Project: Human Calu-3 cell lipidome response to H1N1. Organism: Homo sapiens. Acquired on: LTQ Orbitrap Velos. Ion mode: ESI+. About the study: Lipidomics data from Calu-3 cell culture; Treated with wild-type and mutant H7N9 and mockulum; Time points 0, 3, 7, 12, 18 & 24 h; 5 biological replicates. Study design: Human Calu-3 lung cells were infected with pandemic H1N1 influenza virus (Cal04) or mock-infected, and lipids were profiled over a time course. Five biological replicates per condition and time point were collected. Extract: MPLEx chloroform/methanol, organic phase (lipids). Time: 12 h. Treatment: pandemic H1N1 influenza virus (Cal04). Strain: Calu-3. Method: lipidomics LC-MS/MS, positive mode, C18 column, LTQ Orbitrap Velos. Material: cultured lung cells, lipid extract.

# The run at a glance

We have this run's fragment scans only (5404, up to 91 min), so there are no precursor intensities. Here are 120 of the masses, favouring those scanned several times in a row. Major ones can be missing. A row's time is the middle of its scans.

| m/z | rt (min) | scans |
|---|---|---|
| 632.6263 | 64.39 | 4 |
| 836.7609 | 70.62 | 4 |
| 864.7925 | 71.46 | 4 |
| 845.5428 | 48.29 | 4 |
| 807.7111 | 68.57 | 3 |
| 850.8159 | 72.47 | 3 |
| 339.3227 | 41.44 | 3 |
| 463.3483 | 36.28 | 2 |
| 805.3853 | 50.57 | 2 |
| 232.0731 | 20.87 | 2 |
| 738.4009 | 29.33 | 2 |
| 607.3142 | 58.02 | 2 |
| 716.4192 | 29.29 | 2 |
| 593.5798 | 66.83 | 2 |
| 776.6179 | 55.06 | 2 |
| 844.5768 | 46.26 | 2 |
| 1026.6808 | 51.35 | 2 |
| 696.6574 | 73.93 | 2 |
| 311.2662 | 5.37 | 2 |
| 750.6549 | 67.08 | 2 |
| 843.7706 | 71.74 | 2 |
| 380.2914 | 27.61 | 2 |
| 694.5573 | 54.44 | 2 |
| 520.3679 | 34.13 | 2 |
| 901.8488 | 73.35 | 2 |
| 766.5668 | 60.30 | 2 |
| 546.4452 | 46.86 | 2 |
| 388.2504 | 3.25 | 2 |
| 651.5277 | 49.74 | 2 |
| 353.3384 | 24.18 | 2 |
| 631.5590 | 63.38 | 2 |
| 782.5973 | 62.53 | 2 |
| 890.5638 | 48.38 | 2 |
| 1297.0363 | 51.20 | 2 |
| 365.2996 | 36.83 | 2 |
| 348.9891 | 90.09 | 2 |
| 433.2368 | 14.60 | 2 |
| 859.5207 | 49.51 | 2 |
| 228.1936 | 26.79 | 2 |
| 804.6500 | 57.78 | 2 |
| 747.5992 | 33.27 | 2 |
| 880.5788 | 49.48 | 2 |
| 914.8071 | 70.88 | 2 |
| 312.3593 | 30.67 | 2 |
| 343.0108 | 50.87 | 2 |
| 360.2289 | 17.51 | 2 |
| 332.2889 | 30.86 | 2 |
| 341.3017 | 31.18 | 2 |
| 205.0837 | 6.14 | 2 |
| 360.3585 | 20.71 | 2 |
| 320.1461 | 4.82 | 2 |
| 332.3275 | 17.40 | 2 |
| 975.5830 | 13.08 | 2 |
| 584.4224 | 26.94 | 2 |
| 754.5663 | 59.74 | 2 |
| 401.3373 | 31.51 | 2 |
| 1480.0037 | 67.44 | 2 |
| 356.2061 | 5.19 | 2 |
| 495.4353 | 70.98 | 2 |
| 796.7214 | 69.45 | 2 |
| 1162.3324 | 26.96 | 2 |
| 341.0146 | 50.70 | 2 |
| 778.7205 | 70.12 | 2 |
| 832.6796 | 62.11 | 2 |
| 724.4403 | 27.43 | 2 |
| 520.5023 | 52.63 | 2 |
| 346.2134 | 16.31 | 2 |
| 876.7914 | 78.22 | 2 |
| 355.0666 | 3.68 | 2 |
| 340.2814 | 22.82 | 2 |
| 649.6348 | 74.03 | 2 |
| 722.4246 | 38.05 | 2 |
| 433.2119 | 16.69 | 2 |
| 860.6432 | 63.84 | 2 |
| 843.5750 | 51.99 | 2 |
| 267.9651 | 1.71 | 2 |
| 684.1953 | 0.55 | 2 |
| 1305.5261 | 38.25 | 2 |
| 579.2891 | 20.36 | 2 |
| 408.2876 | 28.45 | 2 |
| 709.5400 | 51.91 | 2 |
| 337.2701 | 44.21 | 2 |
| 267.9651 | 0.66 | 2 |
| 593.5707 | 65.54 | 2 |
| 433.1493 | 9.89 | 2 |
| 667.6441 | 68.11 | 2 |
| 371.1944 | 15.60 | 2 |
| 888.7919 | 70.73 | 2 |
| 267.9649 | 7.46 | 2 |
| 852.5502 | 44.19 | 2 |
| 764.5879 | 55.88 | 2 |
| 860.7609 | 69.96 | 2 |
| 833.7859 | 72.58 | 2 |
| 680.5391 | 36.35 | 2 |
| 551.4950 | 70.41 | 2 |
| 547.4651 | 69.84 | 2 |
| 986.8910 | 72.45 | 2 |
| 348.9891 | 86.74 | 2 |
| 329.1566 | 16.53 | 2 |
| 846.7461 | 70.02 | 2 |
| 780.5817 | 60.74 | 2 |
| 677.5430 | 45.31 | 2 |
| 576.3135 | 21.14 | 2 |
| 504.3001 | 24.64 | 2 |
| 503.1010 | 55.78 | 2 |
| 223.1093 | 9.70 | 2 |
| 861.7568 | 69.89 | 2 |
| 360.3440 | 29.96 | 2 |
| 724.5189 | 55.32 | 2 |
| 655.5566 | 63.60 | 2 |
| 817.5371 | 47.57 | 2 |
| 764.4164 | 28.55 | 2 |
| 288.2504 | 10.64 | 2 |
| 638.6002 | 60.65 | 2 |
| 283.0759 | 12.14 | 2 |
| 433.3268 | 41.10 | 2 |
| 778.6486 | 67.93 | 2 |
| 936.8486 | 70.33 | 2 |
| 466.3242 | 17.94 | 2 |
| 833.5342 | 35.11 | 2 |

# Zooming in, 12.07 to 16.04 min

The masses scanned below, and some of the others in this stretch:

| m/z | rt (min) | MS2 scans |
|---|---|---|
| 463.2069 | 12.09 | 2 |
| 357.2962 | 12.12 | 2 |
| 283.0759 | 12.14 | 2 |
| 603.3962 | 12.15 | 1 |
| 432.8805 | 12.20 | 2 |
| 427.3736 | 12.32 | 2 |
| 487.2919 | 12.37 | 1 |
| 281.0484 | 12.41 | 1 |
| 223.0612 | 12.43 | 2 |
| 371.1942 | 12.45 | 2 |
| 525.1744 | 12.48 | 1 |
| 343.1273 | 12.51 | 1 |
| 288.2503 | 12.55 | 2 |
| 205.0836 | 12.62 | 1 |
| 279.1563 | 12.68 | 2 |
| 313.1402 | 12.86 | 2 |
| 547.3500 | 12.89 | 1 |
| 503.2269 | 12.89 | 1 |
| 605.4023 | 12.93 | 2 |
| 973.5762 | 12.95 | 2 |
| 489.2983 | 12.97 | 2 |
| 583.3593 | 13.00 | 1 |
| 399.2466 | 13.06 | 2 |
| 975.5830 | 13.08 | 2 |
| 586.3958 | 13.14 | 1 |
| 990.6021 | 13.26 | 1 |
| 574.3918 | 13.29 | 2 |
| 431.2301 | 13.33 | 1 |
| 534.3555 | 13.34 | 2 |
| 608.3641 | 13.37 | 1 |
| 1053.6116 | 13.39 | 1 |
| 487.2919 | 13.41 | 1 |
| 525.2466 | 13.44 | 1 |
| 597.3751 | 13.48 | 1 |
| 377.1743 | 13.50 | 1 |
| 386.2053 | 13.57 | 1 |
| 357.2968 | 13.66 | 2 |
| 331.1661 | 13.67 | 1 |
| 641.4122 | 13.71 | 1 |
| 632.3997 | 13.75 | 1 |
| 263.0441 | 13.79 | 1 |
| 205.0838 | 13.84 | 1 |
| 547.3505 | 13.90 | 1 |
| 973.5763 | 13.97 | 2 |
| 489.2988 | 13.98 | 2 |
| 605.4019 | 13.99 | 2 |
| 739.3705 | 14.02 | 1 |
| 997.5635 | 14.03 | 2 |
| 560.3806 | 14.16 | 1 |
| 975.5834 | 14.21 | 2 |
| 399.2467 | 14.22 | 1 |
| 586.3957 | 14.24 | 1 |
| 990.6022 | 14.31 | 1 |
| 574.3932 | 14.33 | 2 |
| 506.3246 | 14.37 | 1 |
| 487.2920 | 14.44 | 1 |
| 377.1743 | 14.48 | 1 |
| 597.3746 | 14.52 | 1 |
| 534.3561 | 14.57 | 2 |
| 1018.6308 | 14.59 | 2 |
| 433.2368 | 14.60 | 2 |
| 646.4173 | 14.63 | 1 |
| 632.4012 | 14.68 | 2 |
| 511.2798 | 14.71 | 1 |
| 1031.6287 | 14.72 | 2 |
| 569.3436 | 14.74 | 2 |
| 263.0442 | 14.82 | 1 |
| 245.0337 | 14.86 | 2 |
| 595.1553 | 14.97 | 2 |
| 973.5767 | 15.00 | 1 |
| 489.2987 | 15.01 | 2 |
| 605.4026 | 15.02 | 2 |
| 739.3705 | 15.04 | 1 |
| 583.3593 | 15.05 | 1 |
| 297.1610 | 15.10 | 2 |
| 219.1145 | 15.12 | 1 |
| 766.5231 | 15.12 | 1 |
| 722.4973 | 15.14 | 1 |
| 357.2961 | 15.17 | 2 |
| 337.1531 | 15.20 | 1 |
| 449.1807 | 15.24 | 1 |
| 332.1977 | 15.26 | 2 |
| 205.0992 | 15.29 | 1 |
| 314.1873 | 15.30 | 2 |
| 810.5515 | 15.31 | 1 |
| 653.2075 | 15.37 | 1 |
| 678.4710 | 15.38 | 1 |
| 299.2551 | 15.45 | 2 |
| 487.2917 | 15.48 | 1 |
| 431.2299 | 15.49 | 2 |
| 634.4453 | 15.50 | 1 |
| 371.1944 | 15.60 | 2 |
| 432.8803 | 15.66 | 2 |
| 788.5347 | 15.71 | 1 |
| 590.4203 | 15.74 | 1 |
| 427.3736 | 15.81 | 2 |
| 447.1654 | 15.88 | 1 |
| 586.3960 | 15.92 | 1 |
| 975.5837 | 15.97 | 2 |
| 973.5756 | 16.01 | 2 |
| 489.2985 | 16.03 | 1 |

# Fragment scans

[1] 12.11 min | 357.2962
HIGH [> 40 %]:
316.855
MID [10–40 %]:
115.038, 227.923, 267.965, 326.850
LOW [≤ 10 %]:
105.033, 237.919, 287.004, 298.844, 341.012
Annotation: Tentative composition C21H41O4+. Some main peaks are unassigned, so the spectrum may be mixed.

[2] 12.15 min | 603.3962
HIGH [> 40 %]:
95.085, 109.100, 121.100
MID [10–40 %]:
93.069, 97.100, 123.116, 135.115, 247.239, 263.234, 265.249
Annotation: Low-mass fragments fit 135.115 C10H15+, 123.116 C9H15+, 121.100 C9H13+, 109.100 C8H13+, 97.100 C7H13+, 95.085 C7H11+, 93.069 C7H9+. Formula: undetermined. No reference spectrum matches.

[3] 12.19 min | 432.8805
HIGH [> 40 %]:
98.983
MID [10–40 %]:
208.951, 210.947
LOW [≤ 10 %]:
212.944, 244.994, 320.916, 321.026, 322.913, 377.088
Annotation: Reads as inorganic or metal-containing ion.

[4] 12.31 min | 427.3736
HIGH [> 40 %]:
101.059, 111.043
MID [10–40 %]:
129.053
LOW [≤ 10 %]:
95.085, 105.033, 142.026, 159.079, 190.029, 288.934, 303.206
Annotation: Likely formula C26H50O4 ([M+H]+, ion C26H51O4+). Likely class: Fatty Acyls.
Possible structures for C26H50O4 [M+H]+ (probability):
  bis(8-methylnonyl) hexanedioate, CC(C)CCCCCCCOC(=O)CCCCC(=O)OCCCCCCCC(C)C (0.21)
  didecyl hexanedioate, CCCCCCCCCCOC(=O)CCCCC(=O)OCCCCCCCCCC (0.08)
  bis(5-methyl-2-propan-2-ylhexyl) hexanedioate, CC(C)CCC(COC(=O)CCCCC(=O)OCC(CCC(C)C)C(C)C)C(C)C (0.03)
  something else (0.68)
Peak formulas, by exact mass:
  129.053: C6H9O3+
  111.043: C6H7O2+
  101.059: C5H9O2+

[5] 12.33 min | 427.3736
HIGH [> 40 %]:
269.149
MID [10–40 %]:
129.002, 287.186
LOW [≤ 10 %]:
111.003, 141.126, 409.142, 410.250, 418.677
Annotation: Composition C26H51O4+; not identified further. A better scan would help confirm this. Some main peaks are unassigned, so the spectrum may be mixed.

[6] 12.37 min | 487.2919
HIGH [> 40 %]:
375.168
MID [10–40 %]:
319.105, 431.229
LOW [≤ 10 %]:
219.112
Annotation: Likely formula C29H43O4P ([M+H]+, ion C29H44O4P+). Likely class: Organic phosphoric acids and derivatives.
Possible structures for C29H43O4P [M+H]+ (probability):
  CC(C)(C)c1cc2c(c(C(C)(C)C)c1)OP(=O)(O)Oc1c(cc(C(C)(C)C)cc1C(C)(C)C)C2 (0.47)
  CC(C)(C)c1ccc2c(C(C)(C)C)c1Cc1c(C(C)(C)C)ccc(c1C(C)(C)C)OP(=O)(O)O2 (0.04)
  COP1(=O)Oc2c(cc(C(C)(C)C)cc2C(C)(C)C)-c2cc(C(C)(C)C)cc(C(C)(C)C)c2O1 (0.04)
  CC(C)(C)c1cc2c(c(C(C)(C)C)c1)Cc1c(cc(C(C)(C)C)cc1C(C)(C)C)OP(=O)(O)O2 (0.04)
  something else (0.41)
Peak formulas, by exact mass:
  431.229: C25H36O4P+ (loss of C4H8)
  375.168: C21H28O4P+ (loss of C8H16)
  319.105: C17H20O4P+ (loss of C12H24)

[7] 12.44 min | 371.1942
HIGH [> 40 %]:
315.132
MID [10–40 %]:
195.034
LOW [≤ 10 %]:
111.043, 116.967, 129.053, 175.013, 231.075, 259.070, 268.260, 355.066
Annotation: Precursor loses C4H8 to 315.132. Candidate ion formulas, none certain: C19H32O5P+ 0.15. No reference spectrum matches.

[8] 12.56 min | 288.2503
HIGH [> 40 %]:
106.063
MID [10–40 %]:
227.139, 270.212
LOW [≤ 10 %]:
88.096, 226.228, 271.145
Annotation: Likely Lauryl diethanolamide, CCCCCCCCCCCC(=O)N(CCO)CCO or a close isomer (C16H33NO3, [M+H]+). Likely class: Fatty Acyls. A better scan would help confirm this.
Peak formulas, by exact mass:
  106.063: C7H8N+

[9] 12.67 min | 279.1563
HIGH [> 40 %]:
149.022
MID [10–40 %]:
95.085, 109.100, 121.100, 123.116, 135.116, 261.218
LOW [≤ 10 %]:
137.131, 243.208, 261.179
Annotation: Likely formula C16H22O4 ([M+H]+, ion C16H23O4+). Likely class: Benzene and substituted derivatives.
Peak formulas, by exact mass:
  149.022: C8H5O3+ (loss of C8H18O)
  137.131: C10H17+ (loss of C6H6O4)
  135.116: C10H15+ (loss of C6H8O4)
  123.116: C9H15+ (loss of C7H8O4)
  121.100: C9H13+ (loss of C7H10O4)
  109.100: C8H13+ (loss of C8H10O4)
  95.085: C7H11+ (loss of C9H12O4)

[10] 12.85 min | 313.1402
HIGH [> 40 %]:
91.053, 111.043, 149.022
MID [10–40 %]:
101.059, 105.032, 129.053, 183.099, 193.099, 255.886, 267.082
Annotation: Likely formula C19H20O4 ([M+H]+, ion C19H21O4+). Likely class: Benzene and substituted derivatives.
Possible structures for C19H20O4 [M+H]+ (probability):
  Benzyl butyl phthalate, CCCCOC(=O)c1ccccc1C(=O)OCc1ccccc1 (0.26)
  Neopentyl glycol dibenzoate, CC(C)(COC(=O)c1ccccc1)COC(=O)c1ccccc1 (0.19)
  something else (0.55)
Peak formulas, by exact mass:
  193.099: C15H13+ (loss of C4H8O4)
  183.099: C10H15O3+ (loss of C9H6O)
  149.022: C8H5O3+ (loss of C11H16O)
  129.053: C6H9O3+ (loss of C13H12O)
  111.043: C6H7O2+
  105.032: C7H5O+
  101.059: C5H9O2+
  91.053: C7H7+

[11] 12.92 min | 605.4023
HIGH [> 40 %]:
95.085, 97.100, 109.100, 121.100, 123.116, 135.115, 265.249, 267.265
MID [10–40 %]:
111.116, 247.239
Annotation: Candidate ion formulas, none certain: C32H61O8S+ 0.78. Top candidate: [M+H]+ of C32H60O8S. Under C32H61O8S+: peaks explained: 267.265 C18H35O+, 265.249 C18H33O+, 247.239 C18H31+, 135.115 C10H15+, 123.116 C9H15+, 121.100 C9H13+, 111.116 C8H15+, 109.100 C8H13+, 97.100 C7H13+, 95.085 C7H11+. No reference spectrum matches.

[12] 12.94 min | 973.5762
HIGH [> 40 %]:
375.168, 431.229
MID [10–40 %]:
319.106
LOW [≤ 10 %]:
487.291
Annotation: Tentative composition C58H87O8P2+.
Peak formulas, by exact mass:
  375.168: C21H28O4P+
  319.106: C17H20O4P+

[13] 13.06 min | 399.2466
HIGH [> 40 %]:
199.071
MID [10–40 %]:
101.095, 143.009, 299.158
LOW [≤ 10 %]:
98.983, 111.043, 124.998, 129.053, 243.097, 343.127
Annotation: [M+H]+ of C18H39O7P: Tri(butoxyethyl)phosphate, CCCCOCCOP(=O)(OCCOCCCC)OCCOCCCC, or an isomer much like it. Likely class: Organic phosphoric acids and derivatives.
Possible structures for C18H39O7P [M+H]+ (probability):
  Tri(butoxyethyl)phosphate, CCCCOCCOP(=O)(OCCOCCCC)OCCOCCCC (0.46)
  something else (0.54)
Peak formulas, by exact mass:
  299.158: C12H28O6P+ (loss of C6H12O)
  199.071: C6H16O5P+
  143.009: C2H8O5P+
  124.998: C2H6O4P+
  101.095: C6H13O+
  98.983: H4O4P+

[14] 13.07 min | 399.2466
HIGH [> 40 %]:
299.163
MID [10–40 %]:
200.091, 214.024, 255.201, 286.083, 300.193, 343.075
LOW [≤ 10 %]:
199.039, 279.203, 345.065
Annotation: Tentative composition C18H40O7P+.

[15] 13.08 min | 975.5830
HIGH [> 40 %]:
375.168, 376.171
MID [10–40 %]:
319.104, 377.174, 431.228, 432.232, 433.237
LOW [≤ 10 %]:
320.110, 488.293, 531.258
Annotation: Tentative composition C58H87O8P2+. The selected precursor is its M+2 isotope peak.

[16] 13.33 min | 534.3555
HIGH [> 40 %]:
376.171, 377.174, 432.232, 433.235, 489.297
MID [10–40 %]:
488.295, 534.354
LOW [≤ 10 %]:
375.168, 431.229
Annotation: Precursor loses C2H7N to 489.297. Candidate ion formulas, none certain: C31H52NO4S+ 0.09. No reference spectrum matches.

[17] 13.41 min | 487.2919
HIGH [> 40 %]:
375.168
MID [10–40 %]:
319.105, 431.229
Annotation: Likely formula C29H43O4P ([M+H]+, ion C29H44O4P+). Likely class: Organic phosphoric acids and derivatives.
Possible structures for C29H43O4P [M+H]+ (probability):
  CC(C)(C)c1cc2c(c(C(C)(C)C)c1)OP(=O)(O)Oc1c(cc(C(C)(C)C)cc1C(C)(C)C)C2 (0.47)
  CC(C)(C)c1ccc2c(C(C)(C)C)c1Cc1c(C(C)(C)C)ccc(c1C(C)(C)C)OP(=O)(O)O2 (0.04)
  COP1(=O)Oc2c(cc(C(C)(C)C)cc2C(C)(C)C)-c2cc(C(C)(C)C)cc(C(C)(C)C)c2O1 (0.04)
  CC(C)(C)c1cc2c(c(C(C)(C)C)c1)Cc1c(cc(C(C)(C)C)cc1C(C)(C)C)OP(=O)(O)O2 (0.04)
  something else (0.41)
Peak formulas, by exact mass:
  431.229: C25H36O4P+ (loss of C4H8)
  375.168: C21H28O4P+ (loss of C8H16)
  319.105: C17H20O4P+ (loss of C12H24)

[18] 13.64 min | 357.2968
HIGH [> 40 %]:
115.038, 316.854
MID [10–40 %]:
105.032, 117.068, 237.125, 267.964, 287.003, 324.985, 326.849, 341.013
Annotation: Likely formula C21H40O4 ([M+H]+, ion C21H41O4+). Likely class: Fatty Acyls.
Peak formulas, by exact mass:
  117.068: C9H9+
  115.038: C5H7O3+
  105.032: C7H5O+

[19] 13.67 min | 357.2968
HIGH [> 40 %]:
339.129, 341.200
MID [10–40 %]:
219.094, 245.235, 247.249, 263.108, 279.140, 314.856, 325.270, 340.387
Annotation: Composition C21H41O4+; not identified further. A better scan would help confirm this. Some main peaks are unassigned, so the spectrum may be mixed.

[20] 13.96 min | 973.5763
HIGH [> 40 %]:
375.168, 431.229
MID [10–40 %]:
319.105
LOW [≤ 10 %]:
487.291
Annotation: Tentative composition C58H87O8P2+.
Peak formulas, by exact mass:
  431.229: C25H36O4P+
  375.168: C21H28O4P+
  319.105: C17H20O4P+

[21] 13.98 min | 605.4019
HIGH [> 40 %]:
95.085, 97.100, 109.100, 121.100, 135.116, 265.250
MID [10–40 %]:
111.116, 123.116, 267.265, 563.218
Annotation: Low-mass fragments fit 135.116 C10H15+, 123.116 C9H15+, 121.100 C9H13+, 111.116 C8H15+, 109.100 C8H13+, 97.100 C7H13+, 95.085 C7H11+. Formula: undetermined. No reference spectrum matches.

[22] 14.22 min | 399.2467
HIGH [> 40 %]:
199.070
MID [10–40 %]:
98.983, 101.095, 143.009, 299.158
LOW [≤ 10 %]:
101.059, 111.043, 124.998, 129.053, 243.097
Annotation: C18H39O7P, [M+H]+: Tri(butoxyethyl)phosphate or an isomer (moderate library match). CCCCOCCOP(=O)(OCCOCCCC)OCCOCCCC. Class: Organic acids and derivatives > Organic phosphoric acids and derivatives.
Peak formulas, by exact mass:
  299.158: C12H28O6P+ (loss of C6H12O)
  243.097: C8H20O6P+ (loss of C10H20O)
  199.070: C6H16O5P+
  143.009: C2H8O5P+
  124.998: C2H6O4P+

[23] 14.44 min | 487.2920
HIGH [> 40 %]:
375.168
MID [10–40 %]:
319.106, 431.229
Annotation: Likely formula C29H43O4P ([M+H]+, ion C29H44O4P+). Likely class: Organic phosphoric acids and derivatives.
Possible structures for C29H43O4P [M+H]+ (probability):
  CC(C)(C)c1cc2c(c(C(C)(C)C)c1)OP(=O)(O)Oc1c(cc(C(C)(C)C)cc1C(C)(C)C)C2 (0.48)
  CC(C)(C)c1ccc2c(C(C)(C)C)c1Cc1c(C(C)(C)C)ccc(c1C(C)(C)C)OP(=O)(O)O2 (0.04)
  COP1(=O)Oc2c(cc(C(C)(C)C)cc2C(C)(C)C)-c2cc(C(C)(C)C)cc(C(C)(C)C)c2O1 (0.04)
  CC(C)(C)c1cc2c(c(C(C)(C)C)c1)Cc1c(cc(C(C)(C)C)cc1C(C)(C)C)OP(=O)(O)O2 (0.04)
  something else (0.40)
Peak formulas, by exact mass:
  431.229: C25H36O4P+ (loss of C4H8)
  375.168: C21H28O4P+ (loss of C8H16)
  319.106: C17H20O4P+ (loss of C12H24)

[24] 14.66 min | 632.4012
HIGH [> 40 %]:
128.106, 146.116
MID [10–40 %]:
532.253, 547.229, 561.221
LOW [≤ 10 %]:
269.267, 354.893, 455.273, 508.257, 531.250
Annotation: Low-mass fragments fit 146.116 C7H16NO2+, 128.106 C7H14NO+. Formula: undetermined. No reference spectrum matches.

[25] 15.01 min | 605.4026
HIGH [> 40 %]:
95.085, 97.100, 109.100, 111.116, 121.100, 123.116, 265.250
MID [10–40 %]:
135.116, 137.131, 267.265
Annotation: Formula only (level 4): C34H49FN8O, [M+H]+.
Peak formulas, by exact mass:
  267.265: C18H35O+
  265.250: C18H33O+
  137.131: C10H17+
  123.116: C9H15+
  121.100: C9H13+
  111.116: C8H15+
  109.100: C8H13+
  97.100: C7H13+
  95.085: C7H11+

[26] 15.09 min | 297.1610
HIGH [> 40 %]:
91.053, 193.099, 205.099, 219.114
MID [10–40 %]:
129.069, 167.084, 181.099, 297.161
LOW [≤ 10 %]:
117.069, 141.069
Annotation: Composition C23H21+; not identified further.
Peak formulas, by exact mass:
  297.161: C23H21+ precursor
  219.114: C17H15+ (loss of C6H6)
  205.099: C16H13+ (loss of C7H8)
  193.099: C15H13+ (loss of C8H8)
  181.099: C14H13+ (loss of C9H8)
  167.084: C13H11+ (loss of C10H10)
  141.069: C11H9+ (loss of C12H12)
  129.069: C10H9+ (loss of C13H12)
  91.053: C7H7+

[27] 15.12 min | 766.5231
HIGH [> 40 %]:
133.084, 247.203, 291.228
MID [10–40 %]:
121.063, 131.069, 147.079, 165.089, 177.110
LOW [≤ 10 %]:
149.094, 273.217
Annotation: Tentatively CCCCCCCCCc1ccc(OCCOCCOCCOCCOCCOCCOCCOCCOCCOCCOCCOCCO)cc1 or a related isomer (C39H72O13, [M+NH4]+). Likely class: Phenol ethers.
Possible structures for C39H72O13 [M+NH4]+ (probability):
  CCCCCCCCCc1ccc(OCCOCCOCCOCCOCCOCCOCCOCCOCCOCCOCCOCCO)cc1 (0.36)
  CCC(C)CCC(CC)c1ccc(OCCOCCOCCOCCOCCOCCOCCOCCOCCOCCOCCOCCO)cc1 (0.04)
  CCCCCCC(C)(C)c1ccc(OCCOCCOCCOCCOCCOCCOCCOCCOCCOCCOCCOCCO)cc1 (0.03)
  something else (0.57)
Peak formulas, by exact mass:
  291.228: C19H31O2+
  247.203: C17H27O+
  177.110: C8H17O4+
  165.089: C10H13O2+
  149.094: C10H13O+
  147.079: C10H11O+
  133.084: C6H13O3+
  131.069: C6H11O3+
  121.063: C8H9O+

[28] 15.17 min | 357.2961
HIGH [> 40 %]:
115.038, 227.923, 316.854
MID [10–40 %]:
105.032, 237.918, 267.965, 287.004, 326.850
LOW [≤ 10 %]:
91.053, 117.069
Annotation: Tentative composition C21H41O4+. Some main peaks are unassigned, so the spectrum may be mixed.

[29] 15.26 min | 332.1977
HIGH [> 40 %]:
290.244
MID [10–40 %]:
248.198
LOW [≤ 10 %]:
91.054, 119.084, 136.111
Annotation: Low-mass fragments fit 136.111 C9H14N+, 119.084 C9H11+. Formula: undetermined. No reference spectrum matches.

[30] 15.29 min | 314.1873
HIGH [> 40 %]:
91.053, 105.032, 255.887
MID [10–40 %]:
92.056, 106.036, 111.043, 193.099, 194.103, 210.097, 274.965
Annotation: Tentative composition C23H24N+. Another ion of the same compound would help confirm this. Some main peaks are unassigned, so the spectrum may be mixed.

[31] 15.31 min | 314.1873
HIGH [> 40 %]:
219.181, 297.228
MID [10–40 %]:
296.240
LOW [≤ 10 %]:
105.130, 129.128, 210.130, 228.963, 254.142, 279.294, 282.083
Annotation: Tentative composition C23H24N+. Another ion of the same compound would help confirm this. Some main peaks are unassigned, so the spectrum may be mixed.

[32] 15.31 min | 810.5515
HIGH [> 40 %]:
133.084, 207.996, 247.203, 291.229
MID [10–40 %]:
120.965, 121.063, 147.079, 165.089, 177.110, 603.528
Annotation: Tentatively CCCCCCCCCc1ccc(OCCOCCOCCOCCOCCOCCOCCOCCOCCOCCOCCOCCOCCO)cc1 or a related isomer (C41H76O14, [M+NH4]+). Likely class: Phenol ethers.
Possible structures for C41H76O14 [M+NH4]+ (probability):
  CCCCCCCCCc1ccc(OCCOCCOCCOCCOCCOCCOCCOCCOCCOCCOCCOCCOCCO)cc1 (0.38)
  CCC(C)CCC(CC)c1ccc(OCCOCCOCCOCCOCCOCCOCCOCCOCCOCCOCCOCCOCCO)cc1 (0.06)
  CCCCCCC(C)(C)c1ccc(OCCOCCOCCOCCOCCOCCOCCOCCOCCOCCOCCOCCOCCO)cc1 (0.05)
  CCCCCC(C)(CC)c1ccc(OCCOCCOCCOCCOCCOCCOCCOCCOCCOCCOCCOCCOCCO)cc1 (0.04)
  something else (0.47)
Peak formulas, by exact mass:
  603.528: C39H71O4+
  291.229: C19H31O2+
  247.203: C17H27O+
  177.110: C8H17O4+
  165.089: C10H13O2+
  147.079: C10H11O+
  133.084: C6H13O3+
  121.063: C8H9O+

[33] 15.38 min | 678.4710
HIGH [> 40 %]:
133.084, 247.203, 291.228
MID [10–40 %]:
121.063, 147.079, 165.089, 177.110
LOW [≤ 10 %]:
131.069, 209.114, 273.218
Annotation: Tentatively CCCCCCCCCc1ccc(OCCOCCOCCOCCOCCOCCOCCOCCOCCOCCO)cc1 or a related isomer (C35H64O11, [M+NH4]+). Likely class: Phenol ethers.
Possible structures for C35H64O11 [M+NH4]+ (probability):
  CCCCCCCCCc1ccc(OCCOCCOCCOCCOCCOCCOCCOCCOCCOCCO)cc1 (0.27)
  CC(C)CC(C)CC(C)c1ccc(OCCOCCOCCOCCOCCOCCOCCOCCOCCOCCO)cc1 (0.06)
  CCC(C)CCC(CC)c1ccc(OCCOCCOCCOCCOCCOCCOCCOCCOCCOCCO)cc1 (0.06)
  CCCCCCC(C)(C)c1ccc(OCCOCCOCCOCCOCCOCCOCCOCCOCCOCCO)cc1 (0.04)
  CC(C)CCCCCCc1ccc(OCCOCCOCCOCCOCCOCCOCCOCCOCCOCCO)cc1 (0.03)
  something else (0.54)
Peak formulas, by exact mass:
  291.228: C19H31O2+
  273.218: C19H29O+
  247.203: C17H27O+
  209.114: C12H17O3+
  177.110: C8H17O4+
  165.089: C10H13O2+
  147.079: C10H11O+
  133.084: C6H13O3+
  131.069: C6H11O3+
  121.063: C8H9O+

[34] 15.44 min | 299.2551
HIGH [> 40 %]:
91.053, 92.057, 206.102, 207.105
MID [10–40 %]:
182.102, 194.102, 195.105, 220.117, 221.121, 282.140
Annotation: Tentative composition C18H35O3+. Another ion of the same compound would help confirm this. Some main peaks are unassigned, so the spectrum may be mixed.

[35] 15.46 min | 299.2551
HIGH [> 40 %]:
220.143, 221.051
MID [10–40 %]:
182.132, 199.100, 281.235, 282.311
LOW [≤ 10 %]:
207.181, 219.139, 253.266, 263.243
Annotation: Tentative composition C18H35O3+. Some main peaks are unassigned, so the spectrum may be mixed.

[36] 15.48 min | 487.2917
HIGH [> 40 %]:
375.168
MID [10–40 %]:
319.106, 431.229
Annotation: Likely formula C29H43O4P ([M+H]+, ion C29H44O4P+). Likely class: Organic phosphoric acids and derivatives.
Possible structures for C29H43O4P [M+H]+ (probability):
  CC(C)(C)c1cc2c(c(C(C)(C)C)c1)OP(=O)(O)Oc1c(cc(C(C)(C)C)cc1C(C)(C)C)C2 (0.48)
  CC(C)(C)c1ccc2c(C(C)(C)C)c1Cc1c(C(C)(C)C)ccc(c1C(C)(C)C)OP(=O)(O)O2 (0.04)
  COP1(=O)Oc2c(cc(C(C)(C)C)cc2C(C)(C)C)-c2cc(C(C)(C)C)cc(C(C)(C)C)c2O1 (0.04)
  CC(C)(C)c1cc2c(c(C(C)(C)C)c1)Cc1c(cc(C(C)(C)C)cc1C(C)(C)C)OP(=O)(O)O2 (0.04)
  something else (0.40)
Peak formulas, by exact mass:
  431.229: C25H36O4P+ (loss of C4H8)
  375.168: C21H28O4P+ (loss of C8H16)
  319.106: C17H20O4P+ (loss of C12H24)

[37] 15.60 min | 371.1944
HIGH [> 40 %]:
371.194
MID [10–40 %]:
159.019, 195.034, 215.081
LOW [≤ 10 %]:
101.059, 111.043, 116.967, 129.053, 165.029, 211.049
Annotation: Reads as metal adduct ion.

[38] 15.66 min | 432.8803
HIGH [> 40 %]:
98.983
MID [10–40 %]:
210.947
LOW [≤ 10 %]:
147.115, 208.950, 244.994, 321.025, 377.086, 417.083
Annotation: Reads as inorganic or metal-containing ion.

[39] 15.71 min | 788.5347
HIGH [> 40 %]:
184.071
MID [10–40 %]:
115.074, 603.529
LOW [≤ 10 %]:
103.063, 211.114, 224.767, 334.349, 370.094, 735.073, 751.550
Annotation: Tentative composition C42H79NO10P+.
Peak formulas, by exact mass:
  603.529: C39H71O4+ (loss of C3H8NO6P)
  211.114: C8H19O6+
  184.071: C5H15NO4P+
  115.074: C6H11O2+

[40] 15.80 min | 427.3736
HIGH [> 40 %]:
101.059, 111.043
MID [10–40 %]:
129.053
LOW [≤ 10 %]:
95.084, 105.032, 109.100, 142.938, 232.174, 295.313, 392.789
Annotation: Likely formula C26H50O4 ([M+H]+, ion C26H51O4+). Likely class: Fatty Acyls.
Possible structures for C26H50O4 [M+H]+ (probability):
  bis(8-methylnonyl) hexanedioate, CC(C)CCCCCCCOC(=O)CCCCC(=O)OCCCCCCCC(C)C (0.21)
  didecyl hexanedioate, CCCCCCCCCCOC(=O)CCCCC(=O)OCCCCCCCCCC (0.08)
  bis(5-methyl-2-propan-2-ylhexyl) hexanedioate, CC(C)CCC(COC(=O)CCCCC(=O)OCC(CCC(C)C)C(C)C)C(C)C (0.03)
  something else (0.68)
Peak formulas, by exact mass:
  129.053: C6H9O3+
  111.043: C6H7O2+
  105.032: C7H5O+
  101.059: C5H9O2+

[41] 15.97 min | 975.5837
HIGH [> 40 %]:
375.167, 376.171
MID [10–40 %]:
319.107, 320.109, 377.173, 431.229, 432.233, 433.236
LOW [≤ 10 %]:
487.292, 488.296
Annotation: Tentative composition C58H87O8P2+. The selected precursor is its M+2 isotope peak.

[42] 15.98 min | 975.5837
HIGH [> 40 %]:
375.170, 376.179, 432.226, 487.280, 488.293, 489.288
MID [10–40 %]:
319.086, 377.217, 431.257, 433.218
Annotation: Tentative composition C58H87O8P2+. The selected precursor is its M+2 isotope peak.

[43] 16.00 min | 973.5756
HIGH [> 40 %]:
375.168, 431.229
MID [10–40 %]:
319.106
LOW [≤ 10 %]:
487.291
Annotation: Tentative composition C58H87O8P2+.
Peak formulas, by exact mass:
  487.291: C29H44O4P+
  431.229: C25H36O4P+
  375.168: C21H28O4P+
  319.106: C17H20O4P+

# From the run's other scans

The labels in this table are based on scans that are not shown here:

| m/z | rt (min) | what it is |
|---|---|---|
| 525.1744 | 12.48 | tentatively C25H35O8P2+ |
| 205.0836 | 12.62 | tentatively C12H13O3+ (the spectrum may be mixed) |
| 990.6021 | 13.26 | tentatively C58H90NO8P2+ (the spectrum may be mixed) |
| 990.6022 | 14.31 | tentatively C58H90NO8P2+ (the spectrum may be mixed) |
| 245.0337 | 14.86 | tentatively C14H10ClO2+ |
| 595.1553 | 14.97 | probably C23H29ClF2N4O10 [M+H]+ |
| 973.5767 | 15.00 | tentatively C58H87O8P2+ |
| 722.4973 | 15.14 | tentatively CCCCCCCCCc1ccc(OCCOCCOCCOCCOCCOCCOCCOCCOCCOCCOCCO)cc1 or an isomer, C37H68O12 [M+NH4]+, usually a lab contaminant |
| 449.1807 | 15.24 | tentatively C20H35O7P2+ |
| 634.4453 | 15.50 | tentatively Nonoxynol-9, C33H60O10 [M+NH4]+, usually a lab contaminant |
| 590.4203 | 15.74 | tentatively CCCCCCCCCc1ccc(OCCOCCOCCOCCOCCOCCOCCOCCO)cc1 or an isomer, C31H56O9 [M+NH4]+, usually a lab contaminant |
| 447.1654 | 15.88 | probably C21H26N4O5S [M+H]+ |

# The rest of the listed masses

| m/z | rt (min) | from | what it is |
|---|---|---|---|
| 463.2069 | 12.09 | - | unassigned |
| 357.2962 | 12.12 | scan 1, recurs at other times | tentatively C21H41O4+ (the spectrum may be mixed) (perhaps background, or a peak's tail) |
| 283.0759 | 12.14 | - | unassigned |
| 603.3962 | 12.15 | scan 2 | unassigned |
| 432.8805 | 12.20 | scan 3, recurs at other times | probably an inorganic or metal-containing ion (perhaps background, or a peak's tail) |
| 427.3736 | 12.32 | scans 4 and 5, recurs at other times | probably C26H50O4 [M+H]+ (perhaps background, or a peak's tail) |
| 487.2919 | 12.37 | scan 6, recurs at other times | probably C29H43O4P [M+H]+ (perhaps background, or a peak's tail) |
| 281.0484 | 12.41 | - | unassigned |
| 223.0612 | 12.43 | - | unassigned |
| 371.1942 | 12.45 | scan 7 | unassigned |
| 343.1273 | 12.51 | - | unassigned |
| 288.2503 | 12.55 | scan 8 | likely Lauryl diethanolamide or an isomer, C16H33NO3 [M+H]+, usually a lab contaminant |
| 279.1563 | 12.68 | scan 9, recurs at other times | probably C16H22O4 [M+H]+ (perhaps background, or a peak's tail) |
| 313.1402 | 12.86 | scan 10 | probably C19H20O4 [M+H]+ |
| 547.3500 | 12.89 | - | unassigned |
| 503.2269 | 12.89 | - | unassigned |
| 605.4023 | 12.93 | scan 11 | unassigned |
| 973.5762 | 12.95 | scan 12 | tentatively C58H87O8P2+ |
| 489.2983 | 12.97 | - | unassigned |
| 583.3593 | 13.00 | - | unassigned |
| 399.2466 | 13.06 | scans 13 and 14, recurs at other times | Tri(butoxyethyl)phosphate or an isomer, C18H39O7P [M+H]+, usually a lab contaminant (perhaps background, or a peak's tail) |
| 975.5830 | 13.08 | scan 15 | perhaps an isotope peak of C58H87O8P2+ |
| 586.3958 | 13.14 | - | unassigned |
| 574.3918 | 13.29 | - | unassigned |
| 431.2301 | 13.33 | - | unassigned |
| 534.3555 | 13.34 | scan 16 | unassigned |
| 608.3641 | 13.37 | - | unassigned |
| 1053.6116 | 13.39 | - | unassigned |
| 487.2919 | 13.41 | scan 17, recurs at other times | probably C29H43O4P [M+H]+ (perhaps background, or a peak's tail) |
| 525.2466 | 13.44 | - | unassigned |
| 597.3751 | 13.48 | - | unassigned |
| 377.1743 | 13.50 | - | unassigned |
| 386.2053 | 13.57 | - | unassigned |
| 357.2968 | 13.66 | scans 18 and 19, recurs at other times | probably C21H40O4 [M+H]+ (perhaps background, or a peak's tail) |
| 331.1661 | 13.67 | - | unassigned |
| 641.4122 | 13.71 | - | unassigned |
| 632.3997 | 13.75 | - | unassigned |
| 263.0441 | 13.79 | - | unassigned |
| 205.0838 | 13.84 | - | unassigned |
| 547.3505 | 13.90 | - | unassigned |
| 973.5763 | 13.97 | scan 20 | tentatively C58H87O8P2+ |
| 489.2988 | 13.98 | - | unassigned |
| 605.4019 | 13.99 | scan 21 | unassigned |
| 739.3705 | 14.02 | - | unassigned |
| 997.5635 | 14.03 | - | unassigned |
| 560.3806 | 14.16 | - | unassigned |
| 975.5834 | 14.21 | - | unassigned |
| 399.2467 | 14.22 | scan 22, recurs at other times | tentatively Tri(butoxyethyl)phosphate or an isomer, C18H39O7P [M+H]+, usually a lab contaminant (perhaps background, or a peak's tail) |
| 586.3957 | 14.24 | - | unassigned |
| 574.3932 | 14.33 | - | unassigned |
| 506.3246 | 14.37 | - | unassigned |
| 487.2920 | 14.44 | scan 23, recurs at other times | probably C29H43O4P [M+H]+ (perhaps background, or a peak's tail) |
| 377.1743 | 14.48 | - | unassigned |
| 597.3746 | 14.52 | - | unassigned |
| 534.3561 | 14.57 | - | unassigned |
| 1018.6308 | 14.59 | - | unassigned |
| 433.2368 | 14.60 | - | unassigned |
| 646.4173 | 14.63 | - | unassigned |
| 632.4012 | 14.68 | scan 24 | unassigned |
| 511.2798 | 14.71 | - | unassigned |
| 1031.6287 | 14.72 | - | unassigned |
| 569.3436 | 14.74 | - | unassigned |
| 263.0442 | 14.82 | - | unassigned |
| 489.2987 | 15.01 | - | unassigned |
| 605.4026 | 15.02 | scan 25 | probably C34H49FN8O [M+H]+ |
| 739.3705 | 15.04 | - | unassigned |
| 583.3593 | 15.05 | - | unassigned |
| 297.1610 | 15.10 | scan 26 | C23H21+ |
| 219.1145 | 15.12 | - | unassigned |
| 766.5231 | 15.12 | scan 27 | tentatively CCCCCCCCCc1ccc(OCCOCCOCCOCCOCCOCCOCCOCCOCCOCCOCCOCCO)cc1 or an isomer, C39H72O13 [M+NH4]+, usually a lab contaminant |
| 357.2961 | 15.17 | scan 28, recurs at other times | tentatively C21H41O4+ (the spectrum may be mixed) (perhaps background, or a peak's tail) |
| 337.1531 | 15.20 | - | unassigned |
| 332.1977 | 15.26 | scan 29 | unassigned |
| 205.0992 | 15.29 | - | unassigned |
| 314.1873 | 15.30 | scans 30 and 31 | tentatively C23H24N+ (the spectrum may be mixed) |
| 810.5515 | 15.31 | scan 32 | tentatively CCCCCCCCCc1ccc(OCCOCCOCCOCCOCCOCCOCCOCCOCCOCCOCCOCCOCCO)cc1 or an isomer, C41H76O14 [M+NH4]+, usually a lab contaminant |
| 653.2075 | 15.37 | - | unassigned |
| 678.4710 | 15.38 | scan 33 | tentatively CCCCCCCCCc1ccc(OCCOCCOCCOCCOCCOCCOCCOCCOCCOCCO)cc1 or an isomer, C35H64O11 [M+NH4]+, usually a lab contaminant |
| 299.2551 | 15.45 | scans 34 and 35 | tentatively C18H35O3+ (the spectrum may be mixed) |
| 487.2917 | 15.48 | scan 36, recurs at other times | probably C29H43O4P [M+H]+ (perhaps background, or a peak's tail) |
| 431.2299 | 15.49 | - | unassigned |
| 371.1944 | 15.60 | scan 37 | probably a metal adduct ion |
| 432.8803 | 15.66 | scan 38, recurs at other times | probably an inorganic or metal-containing ion (perhaps background, or a peak's tail) |
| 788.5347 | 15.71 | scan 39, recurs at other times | tentatively C42H79NO10P+ (perhaps background, or a peak's tail) |
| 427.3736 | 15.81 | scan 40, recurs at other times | probably C26H50O4 [M+H]+ (perhaps background, or a peak's tail) |
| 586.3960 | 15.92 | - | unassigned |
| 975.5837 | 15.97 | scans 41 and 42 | perhaps an isotope peak of C58H87O8P2+ |
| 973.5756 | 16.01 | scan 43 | tentatively C58H87O8P2+ |
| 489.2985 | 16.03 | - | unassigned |